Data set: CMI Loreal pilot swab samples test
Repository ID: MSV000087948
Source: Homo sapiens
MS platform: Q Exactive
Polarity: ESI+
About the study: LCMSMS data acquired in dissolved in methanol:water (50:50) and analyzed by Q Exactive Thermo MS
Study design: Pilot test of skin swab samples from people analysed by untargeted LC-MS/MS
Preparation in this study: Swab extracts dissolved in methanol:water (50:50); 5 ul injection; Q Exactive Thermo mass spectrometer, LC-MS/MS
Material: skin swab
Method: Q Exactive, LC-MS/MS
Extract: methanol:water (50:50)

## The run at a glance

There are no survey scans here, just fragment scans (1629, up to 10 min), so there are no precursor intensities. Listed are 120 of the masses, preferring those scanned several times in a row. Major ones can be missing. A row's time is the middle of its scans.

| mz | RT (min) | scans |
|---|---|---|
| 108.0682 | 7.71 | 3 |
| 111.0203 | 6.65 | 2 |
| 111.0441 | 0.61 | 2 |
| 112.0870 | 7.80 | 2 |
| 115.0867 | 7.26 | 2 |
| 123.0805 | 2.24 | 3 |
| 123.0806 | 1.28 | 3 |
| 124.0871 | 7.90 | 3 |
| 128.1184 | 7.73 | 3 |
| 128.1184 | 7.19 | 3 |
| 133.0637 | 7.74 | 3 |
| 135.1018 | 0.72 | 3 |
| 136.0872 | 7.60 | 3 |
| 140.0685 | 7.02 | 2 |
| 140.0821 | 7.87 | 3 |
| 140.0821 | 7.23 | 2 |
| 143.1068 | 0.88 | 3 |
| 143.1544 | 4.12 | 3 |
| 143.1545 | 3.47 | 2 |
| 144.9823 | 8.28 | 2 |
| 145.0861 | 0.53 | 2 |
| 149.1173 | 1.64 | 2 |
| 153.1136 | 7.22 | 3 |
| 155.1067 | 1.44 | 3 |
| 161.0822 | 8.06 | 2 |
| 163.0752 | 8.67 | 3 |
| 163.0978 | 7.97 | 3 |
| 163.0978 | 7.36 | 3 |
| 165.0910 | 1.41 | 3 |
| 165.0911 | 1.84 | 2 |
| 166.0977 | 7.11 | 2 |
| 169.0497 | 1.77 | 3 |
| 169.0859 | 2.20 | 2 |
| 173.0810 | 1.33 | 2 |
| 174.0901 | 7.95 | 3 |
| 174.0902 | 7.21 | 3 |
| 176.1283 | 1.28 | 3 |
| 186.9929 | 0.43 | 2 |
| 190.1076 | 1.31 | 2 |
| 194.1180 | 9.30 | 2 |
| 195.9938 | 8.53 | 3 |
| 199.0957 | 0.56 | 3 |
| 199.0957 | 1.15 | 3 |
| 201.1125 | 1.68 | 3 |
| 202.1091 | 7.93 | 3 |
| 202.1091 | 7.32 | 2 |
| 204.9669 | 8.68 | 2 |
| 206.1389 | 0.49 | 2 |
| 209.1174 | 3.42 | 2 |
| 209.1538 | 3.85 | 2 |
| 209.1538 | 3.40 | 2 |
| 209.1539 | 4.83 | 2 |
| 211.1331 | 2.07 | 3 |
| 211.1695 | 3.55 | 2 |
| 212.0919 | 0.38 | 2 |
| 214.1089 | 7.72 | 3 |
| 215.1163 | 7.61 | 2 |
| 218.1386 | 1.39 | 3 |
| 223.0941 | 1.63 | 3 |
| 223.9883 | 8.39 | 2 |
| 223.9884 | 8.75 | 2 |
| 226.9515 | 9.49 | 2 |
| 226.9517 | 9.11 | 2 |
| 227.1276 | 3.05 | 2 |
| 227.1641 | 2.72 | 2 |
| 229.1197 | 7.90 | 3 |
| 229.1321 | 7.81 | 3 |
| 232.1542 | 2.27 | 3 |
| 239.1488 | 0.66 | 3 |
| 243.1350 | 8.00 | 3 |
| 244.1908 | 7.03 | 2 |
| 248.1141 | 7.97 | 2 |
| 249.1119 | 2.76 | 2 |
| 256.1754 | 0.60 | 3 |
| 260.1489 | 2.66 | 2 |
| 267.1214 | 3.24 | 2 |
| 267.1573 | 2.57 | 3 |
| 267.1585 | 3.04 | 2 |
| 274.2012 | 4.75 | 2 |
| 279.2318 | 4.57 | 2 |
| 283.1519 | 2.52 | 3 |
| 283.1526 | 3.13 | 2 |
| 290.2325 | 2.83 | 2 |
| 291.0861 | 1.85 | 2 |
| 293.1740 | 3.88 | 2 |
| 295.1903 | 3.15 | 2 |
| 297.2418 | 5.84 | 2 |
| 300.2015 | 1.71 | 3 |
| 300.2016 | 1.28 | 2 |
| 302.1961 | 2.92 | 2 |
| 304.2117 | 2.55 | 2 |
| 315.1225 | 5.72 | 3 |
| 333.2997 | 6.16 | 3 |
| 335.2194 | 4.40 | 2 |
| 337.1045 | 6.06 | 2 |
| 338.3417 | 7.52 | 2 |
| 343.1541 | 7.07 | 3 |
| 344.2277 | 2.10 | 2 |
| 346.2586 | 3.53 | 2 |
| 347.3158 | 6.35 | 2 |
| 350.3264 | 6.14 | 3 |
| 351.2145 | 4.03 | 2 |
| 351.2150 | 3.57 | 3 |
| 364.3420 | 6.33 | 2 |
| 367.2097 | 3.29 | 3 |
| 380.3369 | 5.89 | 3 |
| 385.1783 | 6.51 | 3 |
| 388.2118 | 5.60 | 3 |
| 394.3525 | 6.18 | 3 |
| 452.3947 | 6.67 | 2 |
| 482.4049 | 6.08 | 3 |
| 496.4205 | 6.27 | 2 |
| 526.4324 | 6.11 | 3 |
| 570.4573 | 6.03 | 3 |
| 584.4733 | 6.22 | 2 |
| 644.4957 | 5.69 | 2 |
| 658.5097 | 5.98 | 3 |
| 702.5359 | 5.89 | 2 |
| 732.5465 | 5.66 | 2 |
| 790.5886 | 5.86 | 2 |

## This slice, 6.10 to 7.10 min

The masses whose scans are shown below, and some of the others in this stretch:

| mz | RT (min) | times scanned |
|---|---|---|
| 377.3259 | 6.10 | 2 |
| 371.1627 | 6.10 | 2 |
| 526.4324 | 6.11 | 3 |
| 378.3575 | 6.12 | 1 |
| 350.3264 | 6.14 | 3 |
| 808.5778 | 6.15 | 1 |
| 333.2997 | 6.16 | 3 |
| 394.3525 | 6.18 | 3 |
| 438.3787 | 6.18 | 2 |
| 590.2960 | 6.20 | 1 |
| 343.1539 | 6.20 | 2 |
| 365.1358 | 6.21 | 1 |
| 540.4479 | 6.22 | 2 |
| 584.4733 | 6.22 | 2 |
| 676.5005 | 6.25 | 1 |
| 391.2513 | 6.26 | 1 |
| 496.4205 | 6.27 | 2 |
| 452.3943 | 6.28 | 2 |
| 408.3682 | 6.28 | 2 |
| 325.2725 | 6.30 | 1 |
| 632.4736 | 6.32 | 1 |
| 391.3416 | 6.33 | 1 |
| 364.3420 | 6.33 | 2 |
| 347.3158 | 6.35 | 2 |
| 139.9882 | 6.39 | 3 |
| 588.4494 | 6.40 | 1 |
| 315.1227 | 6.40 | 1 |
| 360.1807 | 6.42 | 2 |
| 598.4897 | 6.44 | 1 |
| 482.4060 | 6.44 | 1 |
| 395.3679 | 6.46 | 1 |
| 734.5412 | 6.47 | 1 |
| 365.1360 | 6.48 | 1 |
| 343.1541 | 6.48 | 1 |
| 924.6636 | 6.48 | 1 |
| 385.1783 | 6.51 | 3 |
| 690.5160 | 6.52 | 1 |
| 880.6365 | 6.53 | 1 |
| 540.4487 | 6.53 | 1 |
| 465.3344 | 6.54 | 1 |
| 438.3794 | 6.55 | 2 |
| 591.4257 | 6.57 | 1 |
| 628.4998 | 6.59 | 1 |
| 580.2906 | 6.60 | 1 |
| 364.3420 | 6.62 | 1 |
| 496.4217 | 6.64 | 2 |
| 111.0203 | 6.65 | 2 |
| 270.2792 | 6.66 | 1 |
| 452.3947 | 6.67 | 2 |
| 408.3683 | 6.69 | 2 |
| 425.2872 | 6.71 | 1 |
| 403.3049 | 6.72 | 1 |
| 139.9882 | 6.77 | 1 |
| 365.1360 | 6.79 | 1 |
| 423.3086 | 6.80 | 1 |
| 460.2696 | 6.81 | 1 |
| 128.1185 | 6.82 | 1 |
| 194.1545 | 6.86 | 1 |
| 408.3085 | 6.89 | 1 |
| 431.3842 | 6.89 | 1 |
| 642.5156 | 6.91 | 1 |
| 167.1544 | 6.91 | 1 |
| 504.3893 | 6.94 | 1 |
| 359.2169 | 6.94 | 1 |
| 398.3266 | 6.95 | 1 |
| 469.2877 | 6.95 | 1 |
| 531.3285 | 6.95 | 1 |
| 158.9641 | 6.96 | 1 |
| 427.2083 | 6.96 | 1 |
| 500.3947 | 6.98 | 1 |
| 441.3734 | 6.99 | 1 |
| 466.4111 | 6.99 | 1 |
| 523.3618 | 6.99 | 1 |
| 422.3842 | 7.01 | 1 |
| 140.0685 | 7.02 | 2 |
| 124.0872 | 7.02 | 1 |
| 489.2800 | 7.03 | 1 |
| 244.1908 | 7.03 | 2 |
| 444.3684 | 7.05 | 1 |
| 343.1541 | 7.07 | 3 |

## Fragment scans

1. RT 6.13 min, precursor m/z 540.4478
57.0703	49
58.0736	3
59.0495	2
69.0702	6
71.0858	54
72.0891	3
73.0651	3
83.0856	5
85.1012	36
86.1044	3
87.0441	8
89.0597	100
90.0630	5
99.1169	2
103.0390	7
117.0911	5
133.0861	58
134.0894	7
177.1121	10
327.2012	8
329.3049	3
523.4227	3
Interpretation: C28H62NO8+; most likely C28H58O8 as [M+NH4]+. No structure assigned. Likely class: Organooxygen compounds.
Chance of each structure for C28H58O8 [M+NH4]+: CCCCCCCCCCCCCCOCCOCCOCCOCCOCCOCCOCCO (0.48) | other (0.52)
Peak assignments: 57.0703 = C4H9+ | 69.0702 = C5H9+ | 71.0858 = C5H11+ | 83.0856 = C6H11+ | 85.1012 = C6H13+ | 87.0441 = C4H7O2+ | 103.0390 = C4H7O3+ | 117.0911 = C6H13O2+ | 327.2012 = C14H31O8+

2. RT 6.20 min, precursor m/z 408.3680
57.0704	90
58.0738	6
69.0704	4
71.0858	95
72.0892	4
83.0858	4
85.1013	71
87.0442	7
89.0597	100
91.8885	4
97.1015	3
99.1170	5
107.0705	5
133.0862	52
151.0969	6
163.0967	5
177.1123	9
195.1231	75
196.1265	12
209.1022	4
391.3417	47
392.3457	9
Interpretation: [M+NH4]+ of C22H46O5; a weak lead is 2-[2-[2-(2-tetradecoxyethoxy)ethoxy]ethoxy]ethanol, CCCCCCCCCCCCCCOCCOCCOCCOCCO or something close to it. Likely class: Organooxygen compounds.
Chance of each structure for C22H46O5 [M+NH4]+: 2-[2-[2-(2-tetradecoxyethoxy)ethoxy]ethoxy]ethanol, CCCCCCCCCCCCCCOCCOCCOCCOCCO (0.20) | other (0.80)
Peak assignments: 57.0704 = C4H9+ | 71.0858 = C5H11+ | 85.1013 = C6H13+ | 87.0442 = C4H7O2+ | 99.1170 = C7H15+ | 107.0705 = C4H11O3+ | 151.0969 = C6H15O4+ | 163.0967 = C7H15O4+ | 195.1231 = C8H19O5+ | 391.3417 = C22H47O5+

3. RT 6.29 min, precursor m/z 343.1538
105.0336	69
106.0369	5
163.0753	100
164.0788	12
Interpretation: Tentatively Di(propylene glycol) dibenzoate, CC(COCC(C)OC(=O)c1ccccc1)OC(=O)c1ccccc1 (C20H22O5, [M+H]+). Likely class: Benzene and substituted derivatives.
Chance of each structure for C20H22O5 [M+H]+: Di(propylene glycol) dibenzoate, CC(COCC(C)OC(=O)c1ccccc1)OC(=O)c1ccccc1 (0.61) | 2-(2-benzoyloxypropoxy)propyl benzoate, CC(COC(=O)c1ccccc1)OCC(C)OC(=O)c1ccccc1 (0.11) | 3-(3-benzoyloxypropoxy)propyl benzoate, O=C(OCCCOCCCOC(=O)c1ccccc1)c1ccccc1 (0.10) | 2-(1-benzoyloxypropan-2-yloxy)propyl benzoate, CC(COC(=O)c1ccccc1)OC(C)COC(=O)c1ccccc1 (0.09) | other (0.09)
Peak assignments: 105.0336 = C7H5O+ | 163.0753 = C10H11O2+

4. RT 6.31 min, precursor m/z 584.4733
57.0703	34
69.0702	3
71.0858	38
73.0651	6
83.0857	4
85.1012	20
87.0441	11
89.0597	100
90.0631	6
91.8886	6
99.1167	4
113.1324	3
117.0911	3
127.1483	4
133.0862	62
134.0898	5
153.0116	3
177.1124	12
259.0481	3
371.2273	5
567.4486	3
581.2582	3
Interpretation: [M+NH4]+ of C30H62O9; a weak lead is CCCCCCCCCCCCCCOCCOCCOCCOCCOCCOCCOCCOCCO or something close to it. Likely class: Organooxygen compounds.
Peak assignments: 57.0703 = C4H9+ | 71.0858 = C5H11+ | 73.0651 = C4H9O+ | 85.1012 = C6H13+ | 87.0441 = C4H7O2+ | 89.0597 = C4H9O2+ | 127.1483 = C9H19+ | 133.0862 = C6H13O3+ | 177.1124 = C8H17O4+ | 371.2273 = C16H35O9+

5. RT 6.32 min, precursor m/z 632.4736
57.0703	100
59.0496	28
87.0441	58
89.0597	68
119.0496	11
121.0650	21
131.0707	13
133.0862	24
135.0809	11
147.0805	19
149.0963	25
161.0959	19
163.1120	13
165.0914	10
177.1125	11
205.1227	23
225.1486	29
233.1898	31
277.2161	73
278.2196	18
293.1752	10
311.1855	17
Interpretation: C34H66NO9+; most likely C34H62O9 as [M+NH4]+. No structure assigned.
Peak assignments: 57.0703 = C4H9+ | 59.0496 = C3H7O+ | 87.0441 = C4H7O2+ | 119.0496 = C8H7O+ | 121.0650 = C8H9O+ | 131.0707 = C6H11O3+ | 135.0809 = C9H11O+ | 147.0805 = C10H11O+ | 149.0963 = C10H13O+ | 161.0959 = C11H13O+ | 163.1120 = C11H15O+ | 165.0914 = C10H13O2+ | 205.1227 = C13H17O2+ | 225.1486 = C13H21O3+ | 233.1898 = C16H25O+ | 277.2161 = C18H29O2+ | 293.1752 = C17H25O4+ | 311.1855 = C17H27O5+

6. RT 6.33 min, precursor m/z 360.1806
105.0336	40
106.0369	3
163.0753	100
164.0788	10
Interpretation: Likely Di(propylene glycol) dibenzoate, CC(COCC(C)OC(=O)c1ccccc1)OC(=O)c1ccccc1 or a close isomer (C20H22O5, [M+NH4]+). Likely class: Benzene and substituted derivatives.
Chance of each structure for C20H22O5 [M+NH4]+: Di(propylene glycol) dibenzoate, CC(COCC(C)OC(=O)c1ccccc1)OC(=O)c1ccccc1 (0.43) | 2-(2-benzoyloxypropoxy)propyl benzoate, CC(COC(=O)c1ccccc1)OCC(C)OC(=O)c1ccccc1 (0.14) | 2-(1-benzoyloxypropan-2-yloxy)propyl benzoate, CC(COC(=O)c1ccccc1)OC(C)COC(=O)c1ccccc1 (0.06) | 3-(3-benzoyloxypropoxy)propyl benzoate, O=C(OCCCOCCCOC(=O)c1ccccc1)c1ccccc1 (0.04) | other (0.33)
Peak assignments: 105.0336 = C7H5O+ | 163.0753 = C10H11O2+

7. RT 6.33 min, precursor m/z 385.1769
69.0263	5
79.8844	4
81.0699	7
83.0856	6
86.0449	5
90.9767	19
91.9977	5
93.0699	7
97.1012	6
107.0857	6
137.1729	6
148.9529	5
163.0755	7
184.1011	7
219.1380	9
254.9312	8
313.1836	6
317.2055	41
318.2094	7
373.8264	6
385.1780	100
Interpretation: By mass alone: 107.0857 C8H11+, 97.1012 C7H13+, 93.0699 C7H9+, 83.0856 C6H11+, 81.0699 C6H9+. Formula: undetermined. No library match.

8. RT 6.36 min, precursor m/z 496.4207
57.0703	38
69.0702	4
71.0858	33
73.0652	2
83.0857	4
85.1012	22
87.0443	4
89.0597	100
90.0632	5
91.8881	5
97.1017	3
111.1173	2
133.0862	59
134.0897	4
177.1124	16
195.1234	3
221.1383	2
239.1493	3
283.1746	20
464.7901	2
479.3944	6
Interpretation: [M+NH4]+ of C26H54O7; a weak lead is 3,6,9,12,15,18-Hexaoxadotriacontan-1-ol, CCCCCCCCCCCCCCOCCOCCOCCOCCOCCOCCO or something close to it. Likely class: Organooxygen compounds.
Peak assignments: 57.0703 = C4H9+ | 71.0858 = C5H11+ | 85.1012 = C6H13+ | 87.0443 = C4H7O2+ | 283.1746 = C12H27O7+ | 479.3944 = C26H55O7+

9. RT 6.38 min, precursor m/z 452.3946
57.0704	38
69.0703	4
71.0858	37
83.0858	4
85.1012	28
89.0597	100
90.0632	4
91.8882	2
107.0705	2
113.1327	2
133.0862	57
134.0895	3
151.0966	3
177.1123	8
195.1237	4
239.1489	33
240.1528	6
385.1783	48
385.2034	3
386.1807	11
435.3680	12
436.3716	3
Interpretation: [M+NH4]+ of C24H50O6; a weak lead is CCCCCCCCCCCCCCOCCOCCOCCOCCOCCO or something close to it. Likely class: Organooxygen compounds.
Peak assignments: 57.0704 = C4H9+ | 71.0858 = C5H11+ | 85.1012 = C6H13+ | 195.1237 = C8H19O5+ | 239.1489 = C10H23O6+ | 435.3680 = C24H51O6+

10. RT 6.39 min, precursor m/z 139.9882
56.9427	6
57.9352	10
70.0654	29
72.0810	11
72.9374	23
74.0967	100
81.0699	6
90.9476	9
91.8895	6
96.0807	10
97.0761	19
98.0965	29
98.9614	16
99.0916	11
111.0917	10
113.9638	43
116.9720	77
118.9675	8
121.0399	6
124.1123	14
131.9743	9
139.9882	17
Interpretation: Likely inorganic or metal-containing ion. A better scan would help confirm this.

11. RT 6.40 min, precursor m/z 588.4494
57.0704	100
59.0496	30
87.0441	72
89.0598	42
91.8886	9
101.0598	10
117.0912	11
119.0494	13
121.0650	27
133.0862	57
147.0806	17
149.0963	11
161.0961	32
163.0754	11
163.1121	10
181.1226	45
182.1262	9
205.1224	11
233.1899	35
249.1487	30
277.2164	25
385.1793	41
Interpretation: By mass alone: 163.1121 C11H15O+, 149.0963 C10H13O+, 133.0862 C6H13O3+, 121.0650 C8H9O+, 117.0912 C6H13O2+, 101.0598 C5H9O2+, 89.0598 C4H9O2+, 87.0441 C4H7O2+, 59.0496 C3H7O+, 57.0704 C4H9+. Formula: undetermined. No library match.

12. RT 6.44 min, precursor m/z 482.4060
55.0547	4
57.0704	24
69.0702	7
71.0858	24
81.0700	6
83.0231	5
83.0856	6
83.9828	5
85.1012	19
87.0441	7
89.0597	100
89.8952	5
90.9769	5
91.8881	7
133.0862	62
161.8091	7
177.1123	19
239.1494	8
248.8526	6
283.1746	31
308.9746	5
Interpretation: C25H56NO7+; most likely C25H52O7 as [M+NH4]+. No structure assigned. Likely class: Organooxygen compounds.
Chance of each structure for C25H52O7 [M+NH4]+: CCCCCCCCCCCCCOCCOCCOCCOCCOCCOCCO (0.28) | CCCCCCCCCCCC(C)OCCOCCOCCOCCOCCOCCO (in silico) (0.06) | other (0.66)
Peak assignments: 55.0547 = C4H7+ | 57.0704 = C4H9+ | 69.0702 = C5H9+ | 71.0858 = C5H11+ | 81.0700 = C6H9+ | 83.0856 = C6H11+ | 85.1012 = C6H13+ | 87.0441 = C4H7O2+ | 239.1494 = C10H23O6+ | 283.1746 = C12H27O7+

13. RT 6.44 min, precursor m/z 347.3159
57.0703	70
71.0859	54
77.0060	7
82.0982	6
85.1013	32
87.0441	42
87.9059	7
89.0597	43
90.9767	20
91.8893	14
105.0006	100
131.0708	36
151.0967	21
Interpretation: Composition C20H43O4+; not identified further. Likely class: Organooxygen compounds.
Peak assignments: 57.0703 = C4H9+ | 71.0859 = C5H11+ | 85.1013 = C6H13+ | 87.0441 = C4H7O2+ | 131.0708 = C6H11O3+ | 151.0967 = C6H15O4+

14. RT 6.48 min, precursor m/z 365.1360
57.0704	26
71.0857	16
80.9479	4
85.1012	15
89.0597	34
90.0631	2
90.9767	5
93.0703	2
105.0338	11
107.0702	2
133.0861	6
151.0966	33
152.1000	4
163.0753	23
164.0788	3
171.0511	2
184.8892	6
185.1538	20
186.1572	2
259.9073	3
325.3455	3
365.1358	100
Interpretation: Tentatively Di(propylene glycol) dibenzoate, CC(COCC(C)OC(=O)c1ccccc1)OC(=O)c1ccccc1 (C20H22O5, [M+Na]+). Likely class: Benzene and substituted derivatives. This ion alone may not settle the call.
Peak assignments: 57.0704 = C4H9+ | 71.0857 = C5H11+ | 85.1012 = C6H13+ | 93.0703 = C7H9+ | 105.0338 = C7H5O+ | 107.0702 = C4H11O3+ | 151.0966 = C6H15O4+ | 163.0753 = C10H11O2+ | 365.1358 = precursor

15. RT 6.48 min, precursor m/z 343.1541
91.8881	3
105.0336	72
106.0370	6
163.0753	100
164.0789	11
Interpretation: Comes out with scan 14, and the two masses fit one molecule, C20H22O5, as [M+Na]+ there and [M+H]+ here. Tentatively Di(propylene glycol) dibenzoate, CC(COCC(C)OC(=O)c1ccccc1)OC(=O)c1ccccc1 (C20H22O5, [M+H]+). Likely class: Benzene and substituted derivatives.
Chance of each structure for C20H22O5 [M+H]+: Di(propylene glycol) dibenzoate, CC(COCC(C)OC(=O)c1ccccc1)OC(=O)c1ccccc1 (0.61) | 2-(2-benzoyloxypropoxy)propyl benzoate, CC(COC(=O)c1ccccc1)OCC(C)OC(=O)c1ccccc1 (0.11) | 3-(3-benzoyloxypropoxy)propyl benzoate, O=C(OCCCOCCCOC(=O)c1ccccc1)c1ccccc1 (0.10) | 2-(1-benzoyloxypropan-2-yloxy)propyl benzoate, CC(COC(=O)c1ccccc1)OC(C)COC(=O)c1ccccc1 (0.09) | other (0.09)
Peak assignments: 105.0336 = C7H5O+ | 163.0753 = C10H11O2+

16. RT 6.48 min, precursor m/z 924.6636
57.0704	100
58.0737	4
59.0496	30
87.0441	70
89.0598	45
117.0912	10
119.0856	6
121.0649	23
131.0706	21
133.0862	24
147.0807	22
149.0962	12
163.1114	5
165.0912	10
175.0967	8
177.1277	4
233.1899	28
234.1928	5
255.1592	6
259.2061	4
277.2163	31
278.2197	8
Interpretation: Best ion formula, uncertain: C48H94NO15+.
Peak assignments: 57.0704 = C4H9+ | 59.0496 = C3H7O+ | 87.0441 = C4H7O2+ | 89.0598 = C4H9O2+ | 117.0912 = C6H13O2+ | 119.0856 = C9H11+ | 121.0649 = C8H9O+ | 131.0706 = C6H11O3+ | 133.0862 = C6H13O3+ | 147.0807 = C10H11O+ | 149.0962 = C10H13O+ | 163.1114 = C11H15O+ | 165.0912 = C10H13O2+ | 175.0967 = C8H15O4+ | 177.1277 = C12H17O+ | 233.1899 = C16H25O+ | 255.1592 = C14H23O4+ | 259.2061 = C18H27O+ | 277.2163 = C18H29O2+

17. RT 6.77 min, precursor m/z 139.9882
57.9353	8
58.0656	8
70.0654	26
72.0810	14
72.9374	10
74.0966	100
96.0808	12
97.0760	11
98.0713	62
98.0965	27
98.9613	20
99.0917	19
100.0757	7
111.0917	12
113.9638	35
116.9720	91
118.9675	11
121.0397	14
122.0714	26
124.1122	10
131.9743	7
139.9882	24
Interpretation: Likely inorganic or metal-containing ion. A better scan would help confirm this.

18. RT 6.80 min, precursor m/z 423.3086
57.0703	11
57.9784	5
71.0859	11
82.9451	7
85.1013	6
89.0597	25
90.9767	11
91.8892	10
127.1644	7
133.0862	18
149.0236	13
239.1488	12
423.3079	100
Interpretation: By mass alone: 133.0862 C6H13O3+, 89.0597 C4H9O2+, 85.1013 C6H13+, 71.0859 C5H11+, 57.0703 C4H9+. Formula: undetermined. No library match.

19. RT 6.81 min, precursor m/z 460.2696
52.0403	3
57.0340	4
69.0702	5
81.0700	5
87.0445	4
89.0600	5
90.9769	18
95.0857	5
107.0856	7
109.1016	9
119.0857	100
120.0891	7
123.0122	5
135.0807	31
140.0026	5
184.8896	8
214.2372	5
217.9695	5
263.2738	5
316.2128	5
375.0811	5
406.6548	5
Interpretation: By mass alone: 135.0807 C9H11O+, 119.0857 C9H11+, 109.1016 C8H13+, 107.0856 C8H11+, 89.0600 C4H9O2+, 69.0702 C5H9+. Ranked ion formulas (unconfirmed): C26H38NO6+, score 0.41. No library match.

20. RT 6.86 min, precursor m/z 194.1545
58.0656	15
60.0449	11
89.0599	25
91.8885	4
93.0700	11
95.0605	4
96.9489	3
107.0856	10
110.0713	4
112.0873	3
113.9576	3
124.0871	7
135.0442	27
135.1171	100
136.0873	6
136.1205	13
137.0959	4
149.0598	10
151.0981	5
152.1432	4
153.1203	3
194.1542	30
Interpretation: C12H20NO+; most likely C12H19NO as [M+H]+. No structure assigned.
Chance of each structure for C12H19NO [M+H]+: N-(1-adamantyl)acetamide, CC(=O)NC12CC3CC(CC(C3)C1)C2 (0.06) | N-(4,7,7-trimethyl-3-bicyclo[4.1.0]hept-4-enyl)acetamide, CC(=O)NC1CC2C(C=C1C)C2(C)C (0.04) | other (0.90)
Peak assignments: 58.0656 = C3H8N+ | 60.0449 = C2H6NO+ | 93.0700 = C7H9+ | 107.0856 = C8H11+ | 135.1171 = C10H15+ | 194.1542 = precursor

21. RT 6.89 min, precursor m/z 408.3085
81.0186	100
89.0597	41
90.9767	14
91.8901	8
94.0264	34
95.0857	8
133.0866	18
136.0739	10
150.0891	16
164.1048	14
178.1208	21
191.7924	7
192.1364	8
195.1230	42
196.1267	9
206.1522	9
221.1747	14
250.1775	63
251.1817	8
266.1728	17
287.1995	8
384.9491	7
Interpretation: Best ion formula, uncertain: C22H43NNaO4+.
Peak assignments: 94.0264 = C3H5NNaO+ | 95.0857 = C7H11+ | 136.0739 = C6H11NNaO+ | 150.0891 = C7H13NNaO+ | 164.1048 = C8H15NNaO+ | 178.1208 = C9H17NNaO+ | 192.1364 = C10H19NNaO+ | 206.1522 = C11H21NNaO+ | 221.1747 = C11H25O4+ | 250.1775 = C13H25NNaO2+ | 266.1728 = C13H25NNaO3+

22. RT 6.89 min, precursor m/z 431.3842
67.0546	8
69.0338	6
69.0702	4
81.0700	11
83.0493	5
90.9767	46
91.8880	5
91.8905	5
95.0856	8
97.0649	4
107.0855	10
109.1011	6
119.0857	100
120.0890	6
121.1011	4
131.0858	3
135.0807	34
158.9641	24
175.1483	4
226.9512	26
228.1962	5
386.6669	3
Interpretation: By mass alone: 135.0807 C9H11O+, 119.0857 C9H11+, 109.1011 C8H13+, 107.0855 C8H11+, 95.0856 C7H11+, 83.0493 C5H7O+, 81.0700 C6H9+, 69.0338 C4H5O+, 67.0546 C5H7+. Formula: undetermined. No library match.

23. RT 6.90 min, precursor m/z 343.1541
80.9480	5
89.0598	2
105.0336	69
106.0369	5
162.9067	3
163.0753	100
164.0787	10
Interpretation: Tentatively Di(propylene glycol) dibenzoate, CC(COCC(C)OC(=O)c1ccccc1)OC(=O)c1ccccc1 (C20H22O5, [M+H]+). Likely class: Benzene and substituted derivatives.
Chance of each structure for C20H22O5 [M+H]+: Di(propylene glycol) dibenzoate, CC(COCC(C)OC(=O)c1ccccc1)OC(=O)c1ccccc1 (0.61) | 2-(2-benzoyloxypropoxy)propyl benzoate, CC(COC(=O)c1ccccc1)OCC(C)OC(=O)c1ccccc1 (0.11) | 3-(3-benzoyloxypropoxy)propyl benzoate, O=C(OCCCOCCCOC(=O)c1ccccc1)c1ccccc1 (0.10) | 2-(1-benzoyloxypropan-2-yloxy)propyl benzoate, CC(COC(=O)c1ccccc1)OC(C)COC(=O)c1ccccc1 (0.09) | other (0.09)
Peak assignments: 105.0336 = C7H5O+ | 163.0753 = C10H11O2+

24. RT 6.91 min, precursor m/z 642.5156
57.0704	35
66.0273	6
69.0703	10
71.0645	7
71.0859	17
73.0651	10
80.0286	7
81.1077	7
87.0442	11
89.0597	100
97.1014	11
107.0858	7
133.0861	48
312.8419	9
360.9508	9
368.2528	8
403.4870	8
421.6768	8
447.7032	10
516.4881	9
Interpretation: [M+NH4]+ of C33H68O10; a weak lead is CCCCCCCCCCCCCCCOCCOCCOCCOCCOCCOCCOCCOCCOCCO or something close to it. Likely class: Organooxygen compounds.
Peak assignments: 57.0704 = C4H9+ | 69.0703 = C5H9+ | 71.0859 = C5H11+ | 73.0651 = C4H9O+ | 87.0442 = C4H7O2+ | 89.0597 = C4H9O2+ | 97.1014 = C7H13+ | 107.0858 = C8H11+ | 133.0861 = C6H13O3+

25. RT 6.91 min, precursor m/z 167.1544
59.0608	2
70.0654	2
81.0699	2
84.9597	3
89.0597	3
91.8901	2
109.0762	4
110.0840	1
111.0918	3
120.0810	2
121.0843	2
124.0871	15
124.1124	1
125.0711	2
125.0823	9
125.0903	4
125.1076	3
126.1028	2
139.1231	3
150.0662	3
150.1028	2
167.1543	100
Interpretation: Best ion formula, uncertain: C10H19N2+. This spectrum alone may not be enough to confirm it.

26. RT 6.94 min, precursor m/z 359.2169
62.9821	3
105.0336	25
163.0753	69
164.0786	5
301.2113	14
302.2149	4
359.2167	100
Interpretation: Ranked ion formulas (unconfirmed): C17H31N2O6+, score 0.32. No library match.

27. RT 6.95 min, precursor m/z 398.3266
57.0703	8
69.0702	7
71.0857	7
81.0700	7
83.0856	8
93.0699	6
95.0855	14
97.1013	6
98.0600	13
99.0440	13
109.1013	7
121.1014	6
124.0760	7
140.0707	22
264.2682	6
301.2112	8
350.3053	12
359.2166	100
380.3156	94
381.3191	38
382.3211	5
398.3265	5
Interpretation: Composition C23H44NO4+; not identified further.
Peak assignments: 57.0703 = C4H9+ | 69.0702 = C5H9+ | 71.0857 = C5H11+ | 81.0700 = C6H9+ | 83.0856 = C6H11+ | 93.0699 = C7H9+ | 95.0855 = C7H11+ | 97.1013 = C7H13+ | 98.0600 = C5H8NO+ | 99.0440 = C5H7O2+ | 109.1013 = C8H13+ | 121.1014 = C9H13+ | 124.0760 = C7H10NO+ | 140.0707 = C7H10NO2+ | 264.2682 = C18H34N+ | 350.3053 = C22H40NO2+ | 380.3156 = C23H42NO3+ | 398.3265 = precursor

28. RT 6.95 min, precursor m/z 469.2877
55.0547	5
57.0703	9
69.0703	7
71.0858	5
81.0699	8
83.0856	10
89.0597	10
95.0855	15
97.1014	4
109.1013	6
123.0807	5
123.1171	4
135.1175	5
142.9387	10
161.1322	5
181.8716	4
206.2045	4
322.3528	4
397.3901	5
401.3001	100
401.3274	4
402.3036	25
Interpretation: By mass alone: 161.1322 C12H17+, 123.0807 C8H11O+, 109.1013 C8H13+, 95.0855 C7H11+, 89.0597 C4H9O2+, 83.0856 C6H11+, 81.0699 C6H9+, 71.0858 C5H11+, 69.0703 C5H9+, 57.0703 C4H9+. Formula: undetermined. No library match.

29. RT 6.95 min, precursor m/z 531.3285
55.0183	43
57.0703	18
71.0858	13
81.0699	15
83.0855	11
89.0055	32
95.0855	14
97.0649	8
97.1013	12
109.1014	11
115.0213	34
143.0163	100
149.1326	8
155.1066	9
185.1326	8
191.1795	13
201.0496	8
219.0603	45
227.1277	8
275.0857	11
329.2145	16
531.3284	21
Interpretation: By mass alone: 155.1066 C9H15O2+, 149.1326 C11H17+, 109.1014 C8H13+, 97.1013 C7H13+, 97.0649 C6H9O+, 95.0855 C7H11+, 83.0855 C6H11+, 81.0699 C6H9+, 71.0858 C5H11+, 57.0703 C4H9+, 55.0183 C3H3O+. Formula: undetermined. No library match.

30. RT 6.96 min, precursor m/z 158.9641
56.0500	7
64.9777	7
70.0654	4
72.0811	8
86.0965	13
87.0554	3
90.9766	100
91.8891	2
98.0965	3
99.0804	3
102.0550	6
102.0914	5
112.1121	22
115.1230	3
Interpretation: Formula: undetermined. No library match.

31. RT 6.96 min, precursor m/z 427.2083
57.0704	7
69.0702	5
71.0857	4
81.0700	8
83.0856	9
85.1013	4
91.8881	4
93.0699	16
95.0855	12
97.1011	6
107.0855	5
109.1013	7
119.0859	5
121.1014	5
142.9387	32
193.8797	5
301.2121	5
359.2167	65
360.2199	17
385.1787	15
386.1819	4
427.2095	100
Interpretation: By mass alone: 121.1014 C9H13+, 119.0859 C9H11+, 109.1013 C8H13+, 107.0855 C8H11+, 97.1011 C7H13+, 95.0855 C7H11+, 93.0699 C7H9+, 85.1013 C6H13+, 83.0856 C6H11+, 81.0700 C6H9+, 71.0857 C5H11+, 69.0702 C5H9+, 57.0704 C4H9+. Formula: undetermined. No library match.

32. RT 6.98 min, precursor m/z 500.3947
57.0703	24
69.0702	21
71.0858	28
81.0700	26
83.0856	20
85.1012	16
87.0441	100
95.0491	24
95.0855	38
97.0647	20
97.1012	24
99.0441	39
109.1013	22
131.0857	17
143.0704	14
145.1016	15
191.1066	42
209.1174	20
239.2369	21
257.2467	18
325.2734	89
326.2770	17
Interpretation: C28H54NO6+; most likely C28H50O6 as [M+NH4]+. No structure assigned.
Peak assignments: 57.0703 = C4H9+ | 69.0702 = C5H9+ | 71.0858 = C5H11+ | 81.0700 = C6H9+ | 83.0856 = C6H11+ | 85.1012 = C6H13+ | 87.0441 = C4H7O2+ | 95.0491 = C6H7O+ | 95.0855 = C7H11+ | 97.0647 = C6H9O+ | 97.1012 = C7H13+ | 99.0441 = C5H7O2+ | 109.1013 = C8H13+ | 131.0857 = C10H11+ | 143.0704 = C7H11O3+ | 145.1016 = C11H13+ | 191.1066 = C12H15O2+ | 209.1174 = C12H17O3+ | 239.2369 = C16H31O+ | 257.2467 = C16H33O2+ | 325.2734 = C20H37O3+

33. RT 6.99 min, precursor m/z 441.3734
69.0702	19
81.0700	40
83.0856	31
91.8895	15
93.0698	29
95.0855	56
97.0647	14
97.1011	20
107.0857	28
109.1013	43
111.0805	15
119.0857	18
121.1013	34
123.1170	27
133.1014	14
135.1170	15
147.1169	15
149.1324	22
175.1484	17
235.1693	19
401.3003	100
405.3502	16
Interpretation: C30H49O2+; most likely C30H48O2 as [M+H]+. No structure assigned.
Peak assignments: 69.0702 = C5H9+ | 81.0700 = C6H9+ | 83.0856 = C6H11+ | 93.0698 = C7H9+ | 95.0855 = C7H11+ | 97.0647 = C6H9O+ | 97.1011 = C7H13+ | 107.0857 = C8H11+ | 109.1013 = C8H13+ | 111.0805 = C7H11O+ | 119.0857 = C9H11+ | 121.1013 = C9H13+ | 123.1170 = C9H15+ | 133.1014 = C10H13+ | 135.1170 = C10H15+ | 147.1169 = C11H15+ | 149.1324 = C11H17+ | 175.1484 = C13H19+ | 235.1693 = C15H23O2+

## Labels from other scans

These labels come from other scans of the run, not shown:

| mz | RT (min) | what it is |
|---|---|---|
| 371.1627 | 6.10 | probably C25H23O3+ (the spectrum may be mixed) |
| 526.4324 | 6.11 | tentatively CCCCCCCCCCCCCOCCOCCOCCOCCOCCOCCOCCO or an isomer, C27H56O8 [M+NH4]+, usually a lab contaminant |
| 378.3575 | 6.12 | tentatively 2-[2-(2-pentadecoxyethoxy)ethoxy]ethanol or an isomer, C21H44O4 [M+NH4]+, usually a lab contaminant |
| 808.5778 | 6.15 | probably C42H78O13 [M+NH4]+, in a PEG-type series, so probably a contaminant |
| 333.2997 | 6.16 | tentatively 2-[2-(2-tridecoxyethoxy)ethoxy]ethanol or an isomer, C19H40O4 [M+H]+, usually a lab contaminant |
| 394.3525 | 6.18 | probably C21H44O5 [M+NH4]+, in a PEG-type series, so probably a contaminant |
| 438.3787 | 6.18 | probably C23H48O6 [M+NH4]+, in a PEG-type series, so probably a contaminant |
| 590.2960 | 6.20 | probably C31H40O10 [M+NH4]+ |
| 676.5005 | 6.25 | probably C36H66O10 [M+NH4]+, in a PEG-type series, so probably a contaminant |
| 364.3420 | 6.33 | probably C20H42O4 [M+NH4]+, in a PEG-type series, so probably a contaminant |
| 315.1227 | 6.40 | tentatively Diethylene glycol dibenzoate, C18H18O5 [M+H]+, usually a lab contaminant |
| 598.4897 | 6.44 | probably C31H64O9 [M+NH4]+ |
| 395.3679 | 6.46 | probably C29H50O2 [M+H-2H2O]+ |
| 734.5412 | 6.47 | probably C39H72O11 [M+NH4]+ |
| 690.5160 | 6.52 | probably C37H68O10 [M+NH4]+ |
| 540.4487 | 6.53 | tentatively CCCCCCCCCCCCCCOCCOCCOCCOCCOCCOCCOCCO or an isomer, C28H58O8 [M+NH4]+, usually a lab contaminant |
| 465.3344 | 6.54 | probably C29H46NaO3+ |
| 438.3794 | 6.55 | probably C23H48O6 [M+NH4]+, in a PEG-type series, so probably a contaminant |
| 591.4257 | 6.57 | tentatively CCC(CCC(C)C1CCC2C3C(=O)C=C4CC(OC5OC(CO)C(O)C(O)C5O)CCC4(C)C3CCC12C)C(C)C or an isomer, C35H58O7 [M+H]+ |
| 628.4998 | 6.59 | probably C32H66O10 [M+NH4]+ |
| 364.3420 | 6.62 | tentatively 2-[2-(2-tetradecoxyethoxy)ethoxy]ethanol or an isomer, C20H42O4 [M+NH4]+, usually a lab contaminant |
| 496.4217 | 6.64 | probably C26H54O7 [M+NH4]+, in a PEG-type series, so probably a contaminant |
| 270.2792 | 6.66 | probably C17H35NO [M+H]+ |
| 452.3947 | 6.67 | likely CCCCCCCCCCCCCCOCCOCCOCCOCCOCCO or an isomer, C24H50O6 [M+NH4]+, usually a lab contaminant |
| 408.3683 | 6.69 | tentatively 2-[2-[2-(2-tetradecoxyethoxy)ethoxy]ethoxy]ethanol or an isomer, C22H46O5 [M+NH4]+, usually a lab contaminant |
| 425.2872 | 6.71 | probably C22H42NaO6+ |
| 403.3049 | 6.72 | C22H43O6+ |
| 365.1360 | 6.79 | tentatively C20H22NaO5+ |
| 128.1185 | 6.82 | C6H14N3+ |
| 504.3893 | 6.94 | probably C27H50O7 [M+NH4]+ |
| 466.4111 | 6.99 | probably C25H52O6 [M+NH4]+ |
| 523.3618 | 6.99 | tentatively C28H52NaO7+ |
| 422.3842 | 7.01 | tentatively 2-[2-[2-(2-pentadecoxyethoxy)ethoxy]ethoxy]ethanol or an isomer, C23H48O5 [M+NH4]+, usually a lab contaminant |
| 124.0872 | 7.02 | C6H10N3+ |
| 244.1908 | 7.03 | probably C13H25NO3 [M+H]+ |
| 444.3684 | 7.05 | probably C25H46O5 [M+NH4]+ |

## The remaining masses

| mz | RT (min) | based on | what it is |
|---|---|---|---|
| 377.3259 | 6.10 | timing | probably [M+H]+ of the molecule that gives 394.3525 (C21H44O5), in a PEG-type series, so probably a contaminant |
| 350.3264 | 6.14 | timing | probably [M+NH4]+ of the molecule that gives 333.2997 (tentatively 2-[2-(2-tridecoxyethoxy)ethoxy]ethanol or an isomer), usually a lab contaminant |
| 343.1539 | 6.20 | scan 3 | tentatively Di(propylene glycol) dibenzoate, C20H22O5 [M+H]+, usually a lab contaminant |
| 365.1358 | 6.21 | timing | probably [M+Na]+ of the molecule that gives 343.1539 (tentatively Di(propylene glycol) dibenzoate), usually a lab contaminant |
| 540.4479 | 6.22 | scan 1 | probably C28H58O8 [M+NH4]+, in a PEG-type series, so probably a contaminant |
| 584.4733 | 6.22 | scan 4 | tentatively CCCCCCCCCCCCCCOCCOCCOCCOCCOCCOCCOCCOCCO or an isomer, C30H62O9 [M+NH4]+, usually a lab contaminant |
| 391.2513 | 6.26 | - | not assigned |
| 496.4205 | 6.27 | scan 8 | tentatively 3,6,9,12,15,18-Hexaoxadotriacontan-1-ol or an isomer, C26H54O7 [M+NH4]+, usually a lab contaminant |
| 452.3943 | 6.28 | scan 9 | tentatively CCCCCCCCCCCCCCOCCOCCOCCOCCOCCO or an isomer, C24H50O6 [M+NH4]+, usually a lab contaminant |
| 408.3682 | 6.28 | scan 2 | tentatively 2-[2-[2-(2-tetradecoxyethoxy)ethoxy]ethoxy]ethanol or an isomer, C22H46O5 [M+NH4]+, usually a lab contaminant |
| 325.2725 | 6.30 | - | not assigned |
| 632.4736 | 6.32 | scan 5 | probably C34H62O9 [M+NH4]+, in a PEG-type series, so probably a contaminant |
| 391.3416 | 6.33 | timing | probably [M+H]+ of the molecule that gives 408.3682 (C22H46O5), usually a lab contaminant |
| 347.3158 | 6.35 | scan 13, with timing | probably [M+H]+ of the molecule that gives 364.3420 (C20H42O4), in a PEG-type series, so probably a contaminant |
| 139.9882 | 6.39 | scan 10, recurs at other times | probably an inorganic or metal-containing ion (perhaps background, or a peak's tail) |
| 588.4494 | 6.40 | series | likely an ethoxylated polymer, in a series with steps of C2H4O |
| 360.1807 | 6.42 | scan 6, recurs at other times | likely Di(propylene glycol) dibenzoate or an isomer, C20H22O5 [M+NH4]+, usually a lab contaminant (perhaps background, or a peak's tail) |
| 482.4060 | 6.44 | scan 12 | probably C25H52O7 [M+NH4]+, in a PEG-type series, so probably a contaminant |
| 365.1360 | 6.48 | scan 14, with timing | probably [M+Na]+ of the molecule that gives 343.1541 (tentatively Di(propylene glycol) dibenzoate), usually a lab contaminant |
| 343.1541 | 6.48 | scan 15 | tentatively Di(propylene glycol) dibenzoate, C20H22O5 [M+H]+, usually a lab contaminant |
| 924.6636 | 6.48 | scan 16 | tentatively C48H94NO15+ |
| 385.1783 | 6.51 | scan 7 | not assigned |
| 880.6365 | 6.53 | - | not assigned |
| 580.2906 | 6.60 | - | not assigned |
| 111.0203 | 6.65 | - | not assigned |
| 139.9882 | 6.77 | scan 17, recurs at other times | probably an inorganic or metal-containing ion (perhaps background, or a peak's tail) |
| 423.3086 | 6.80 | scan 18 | not assigned |
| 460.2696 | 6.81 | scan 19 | not assigned |
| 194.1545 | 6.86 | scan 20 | probably C12H19NO [M+H]+ |
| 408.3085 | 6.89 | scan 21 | tentatively C22H43NNaO4+ |
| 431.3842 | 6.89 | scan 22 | not assigned |
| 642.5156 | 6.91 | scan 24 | tentatively CCCCCCCCCCCCCCCOCCOCCOCCOCCOCCOCCOCCOCCOCCO or an isomer, C33H68O10 [M+NH4]+, usually a lab contaminant |
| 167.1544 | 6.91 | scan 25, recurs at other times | tentatively C10H19N2+ (perhaps background, or a peak's tail) |
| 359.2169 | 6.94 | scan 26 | not assigned |
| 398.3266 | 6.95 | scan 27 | C23H44NO4+ |
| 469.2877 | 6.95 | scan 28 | not assigned |
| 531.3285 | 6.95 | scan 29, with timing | probably [M+2Na-H]+ of the molecule that gives 504.3893 (C27H50O7) |
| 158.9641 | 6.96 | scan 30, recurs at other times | not assigned (perhaps background, or a peak's tail) |
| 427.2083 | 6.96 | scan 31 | not assigned |
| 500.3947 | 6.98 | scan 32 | probably C28H50O6 [M+NH4]+ |
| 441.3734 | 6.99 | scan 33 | probably C30H48O2 [M+H]+ |
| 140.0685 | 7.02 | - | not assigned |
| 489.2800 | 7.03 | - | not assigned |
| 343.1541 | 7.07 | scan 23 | tentatively Di(propylene glycol) dibenzoate, C20H22O5 [M+H]+, usually a lab contaminant |

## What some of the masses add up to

- At 6.16 min, 2 masses probably come from one molecule, tentatively 2-[2-(2-tridecoxyethoxy)ethoxy]ethanol or an isomer (C19H40O4), usually a lab contaminant: 333.2997 [M+H]+ and 350.3264 [M+NH4]+.
- At 6.18 min, 2 masses probably come from one molecule, C21H44O5, in a PEG-type series, so probably a contaminant: 394.3525 [M+NH4]+ and 377.3259 [M+H]+.
- At 6.20 min, 2 masses probably come from one molecule, tentatively Di(propylene glycol) dibenzoate (C20H22O5), usually a lab contaminant: 343.1539 [M+H]+ and 365.1358 [M+Na]+.
- At 6.28 min, 2 masses probably come from one molecule, tentatively 2-[2-[2-(2-tetradecoxyethoxy)ethoxy]ethoxy]ethanol or an isomer (C22H46O5), usually a lab contaminant: 408.3682 [M+NH4]+ and 391.3416 [M+H]+.
- At 6.33 min, 2 masses probably come from one molecule, C20H42O4, in a PEG-type series, so probably a contaminant: 364.3420 [M+NH4]+ and 347.3158 [M+H]+.
- At 6.48 min, 2 masses probably come from one molecule, tentatively Di(propylene glycol) dibenzoate (C20H22O5), usually a lab contaminant: 343.1541 [M+H]+ and 365.1360 [M+Na]+.
- At 6.94 min, 2 masses probably come from one molecule, C27H50O7: 504.3893 [M+NH4]+ and 531.3285 [M+2Na-H]+.